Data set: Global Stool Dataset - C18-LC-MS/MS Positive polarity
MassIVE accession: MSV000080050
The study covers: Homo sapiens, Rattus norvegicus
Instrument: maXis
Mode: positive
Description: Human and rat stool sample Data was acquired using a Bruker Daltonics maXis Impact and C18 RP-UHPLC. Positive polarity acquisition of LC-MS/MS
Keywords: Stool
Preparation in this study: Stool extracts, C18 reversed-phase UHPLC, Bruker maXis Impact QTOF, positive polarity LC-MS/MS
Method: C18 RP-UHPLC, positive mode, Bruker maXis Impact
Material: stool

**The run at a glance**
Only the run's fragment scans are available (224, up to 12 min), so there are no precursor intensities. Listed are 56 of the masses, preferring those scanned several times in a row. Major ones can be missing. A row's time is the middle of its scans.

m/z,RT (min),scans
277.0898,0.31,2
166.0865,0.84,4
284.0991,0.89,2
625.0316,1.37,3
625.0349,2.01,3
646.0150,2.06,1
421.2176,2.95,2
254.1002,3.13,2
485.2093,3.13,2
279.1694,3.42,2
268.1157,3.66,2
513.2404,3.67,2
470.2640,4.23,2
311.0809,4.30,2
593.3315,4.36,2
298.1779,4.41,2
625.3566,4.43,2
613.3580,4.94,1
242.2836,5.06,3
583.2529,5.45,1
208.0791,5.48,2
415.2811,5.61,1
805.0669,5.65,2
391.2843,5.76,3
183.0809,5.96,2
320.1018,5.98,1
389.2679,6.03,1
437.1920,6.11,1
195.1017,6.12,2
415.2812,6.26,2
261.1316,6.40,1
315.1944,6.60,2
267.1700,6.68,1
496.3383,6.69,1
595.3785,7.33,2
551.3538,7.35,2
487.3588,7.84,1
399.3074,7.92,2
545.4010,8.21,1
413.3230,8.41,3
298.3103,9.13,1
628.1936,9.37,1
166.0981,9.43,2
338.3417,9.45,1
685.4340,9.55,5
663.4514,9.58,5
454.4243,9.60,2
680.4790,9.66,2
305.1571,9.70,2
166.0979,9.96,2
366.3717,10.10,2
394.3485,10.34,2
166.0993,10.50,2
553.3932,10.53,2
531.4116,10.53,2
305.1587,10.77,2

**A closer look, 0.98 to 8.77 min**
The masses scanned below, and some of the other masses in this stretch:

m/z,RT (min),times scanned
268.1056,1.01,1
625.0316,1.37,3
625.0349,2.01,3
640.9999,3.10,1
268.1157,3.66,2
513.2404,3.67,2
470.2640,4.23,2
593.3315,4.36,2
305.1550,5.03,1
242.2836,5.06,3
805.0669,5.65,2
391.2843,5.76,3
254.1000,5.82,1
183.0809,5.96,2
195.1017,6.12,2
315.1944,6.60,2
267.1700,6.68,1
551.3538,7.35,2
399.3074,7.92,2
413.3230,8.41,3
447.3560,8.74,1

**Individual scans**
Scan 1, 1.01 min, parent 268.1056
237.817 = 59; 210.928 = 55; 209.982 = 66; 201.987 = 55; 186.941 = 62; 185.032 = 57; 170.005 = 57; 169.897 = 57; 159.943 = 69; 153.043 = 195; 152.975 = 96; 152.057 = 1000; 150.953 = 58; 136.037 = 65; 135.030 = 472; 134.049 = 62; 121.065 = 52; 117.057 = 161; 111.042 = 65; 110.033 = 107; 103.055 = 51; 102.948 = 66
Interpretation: Ion formula probably C10H14N5O4+. Confidence 0.66.
Structure candidates for C10H13N5O4 [M+H]+, most likely first: Nc1nc(=O)c2ncn(C3OC(CO)CC3O)c2[nH]1, p=5%; 2'-Deoxyguanosine, N=c1nc(O)c2ncn(C3CC(O)C(CO)O3)c2[nH]1, p=5%; something else, p=90%
Peak formulas, by exact mass: m/z 135.030 C5H3N4O+; m/z 152.057 C5H6N5O+; m/z 185.032 C5H5N4O4+ (C5H9N lost)

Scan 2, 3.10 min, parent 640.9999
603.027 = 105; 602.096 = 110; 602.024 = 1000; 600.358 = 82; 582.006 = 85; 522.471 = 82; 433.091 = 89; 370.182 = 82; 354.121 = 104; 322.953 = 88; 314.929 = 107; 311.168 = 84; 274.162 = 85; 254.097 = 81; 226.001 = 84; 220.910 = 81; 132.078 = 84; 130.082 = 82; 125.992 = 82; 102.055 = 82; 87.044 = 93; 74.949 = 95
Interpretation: By mass alone: 102.055 C4H8NO2+, 87.044 C4H7O2+.

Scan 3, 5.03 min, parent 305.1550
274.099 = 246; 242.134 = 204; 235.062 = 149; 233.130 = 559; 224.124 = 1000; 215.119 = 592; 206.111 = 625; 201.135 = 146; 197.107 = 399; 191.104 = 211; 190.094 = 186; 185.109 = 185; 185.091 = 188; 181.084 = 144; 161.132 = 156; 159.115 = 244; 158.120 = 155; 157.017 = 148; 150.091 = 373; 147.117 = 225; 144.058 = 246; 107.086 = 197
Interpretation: By mass alone: 147.117 C11H15+, 107.086 C8H11+.

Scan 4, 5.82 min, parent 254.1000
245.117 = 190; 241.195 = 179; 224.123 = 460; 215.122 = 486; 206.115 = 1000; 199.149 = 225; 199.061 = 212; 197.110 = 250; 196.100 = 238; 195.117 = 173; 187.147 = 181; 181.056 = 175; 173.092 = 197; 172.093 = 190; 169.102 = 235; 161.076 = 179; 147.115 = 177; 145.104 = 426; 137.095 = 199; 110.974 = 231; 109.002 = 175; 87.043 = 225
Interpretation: By mass alone: 169.102 C13H13+, 87.043 C4H7O2+.

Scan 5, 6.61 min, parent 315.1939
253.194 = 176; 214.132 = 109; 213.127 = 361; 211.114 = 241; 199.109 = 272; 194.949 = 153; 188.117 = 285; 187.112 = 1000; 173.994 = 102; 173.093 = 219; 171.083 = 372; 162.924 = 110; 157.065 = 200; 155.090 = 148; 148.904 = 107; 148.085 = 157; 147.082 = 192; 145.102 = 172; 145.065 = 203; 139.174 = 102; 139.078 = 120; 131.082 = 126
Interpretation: Tentatively CC(C)c1ccc2c(c1)C(=O)CC1C(C)(C(=O)O)CCCC21C or a related isomer (C20H26O3, [M+H]+). Much of the strong signal is not assigned to this ion.

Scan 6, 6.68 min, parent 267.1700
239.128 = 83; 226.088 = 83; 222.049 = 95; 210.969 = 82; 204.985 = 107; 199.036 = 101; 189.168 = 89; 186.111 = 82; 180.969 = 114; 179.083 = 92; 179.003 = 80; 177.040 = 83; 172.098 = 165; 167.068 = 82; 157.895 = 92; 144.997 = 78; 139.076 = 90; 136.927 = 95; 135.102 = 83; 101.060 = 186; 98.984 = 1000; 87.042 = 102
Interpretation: Ion formula probably C12H28O4P+. A better scan would help confirm this. Confidence 0.88.
Structure candidates for C12H27O4P [M+H]+, most likely first: Tributyl phosphate, CCCCOP(=O)(OCCCC)OCCCC, p=6%; Triisobutyl phosphate, CC(C)COP(=O)(OCC(C)C)OCC(C)C, p=5%; something else, p=89%
Peak formulas, by exact mass: m/z 98.984 H4O4P+; m/z 179.083 C7H16O3P+ (C5H12O lost)

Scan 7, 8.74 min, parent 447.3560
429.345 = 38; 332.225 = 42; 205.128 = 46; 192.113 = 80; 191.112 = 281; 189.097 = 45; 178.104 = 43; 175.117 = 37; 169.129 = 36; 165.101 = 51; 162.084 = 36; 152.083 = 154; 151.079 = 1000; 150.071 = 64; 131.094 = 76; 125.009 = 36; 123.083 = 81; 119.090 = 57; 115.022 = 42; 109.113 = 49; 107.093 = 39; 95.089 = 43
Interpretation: Ion formula probably C27H47N2O3+. Much of the strong signal is not assigned to this ion.

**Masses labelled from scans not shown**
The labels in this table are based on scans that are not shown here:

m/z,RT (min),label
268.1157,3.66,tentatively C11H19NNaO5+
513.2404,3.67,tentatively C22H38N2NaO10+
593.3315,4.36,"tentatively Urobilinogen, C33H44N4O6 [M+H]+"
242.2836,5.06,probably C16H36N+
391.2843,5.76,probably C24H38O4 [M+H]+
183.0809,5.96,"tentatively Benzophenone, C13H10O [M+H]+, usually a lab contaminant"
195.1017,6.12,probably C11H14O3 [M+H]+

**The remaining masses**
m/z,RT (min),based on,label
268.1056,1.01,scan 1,tentatively C10H14N5O4+
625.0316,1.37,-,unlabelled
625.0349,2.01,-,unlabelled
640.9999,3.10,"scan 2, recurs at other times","unlabelled (perhaps background, or a peak's tail)"
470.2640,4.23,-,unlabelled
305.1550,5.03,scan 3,unlabelled
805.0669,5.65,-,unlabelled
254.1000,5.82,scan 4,unlabelled
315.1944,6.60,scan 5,"tentatively CC(C)c1ccc2c(c1)C(=O)CC1C(C)(C(=O)O)CCCC21C or an isomer, C20H26O3 [M+H]+ (the spectrum may be mixed)"
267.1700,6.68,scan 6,tentatively C12H28O4P+
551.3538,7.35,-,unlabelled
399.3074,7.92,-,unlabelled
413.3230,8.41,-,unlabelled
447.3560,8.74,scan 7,tentatively C27H47N2O3+ (the spectrum may be mixed)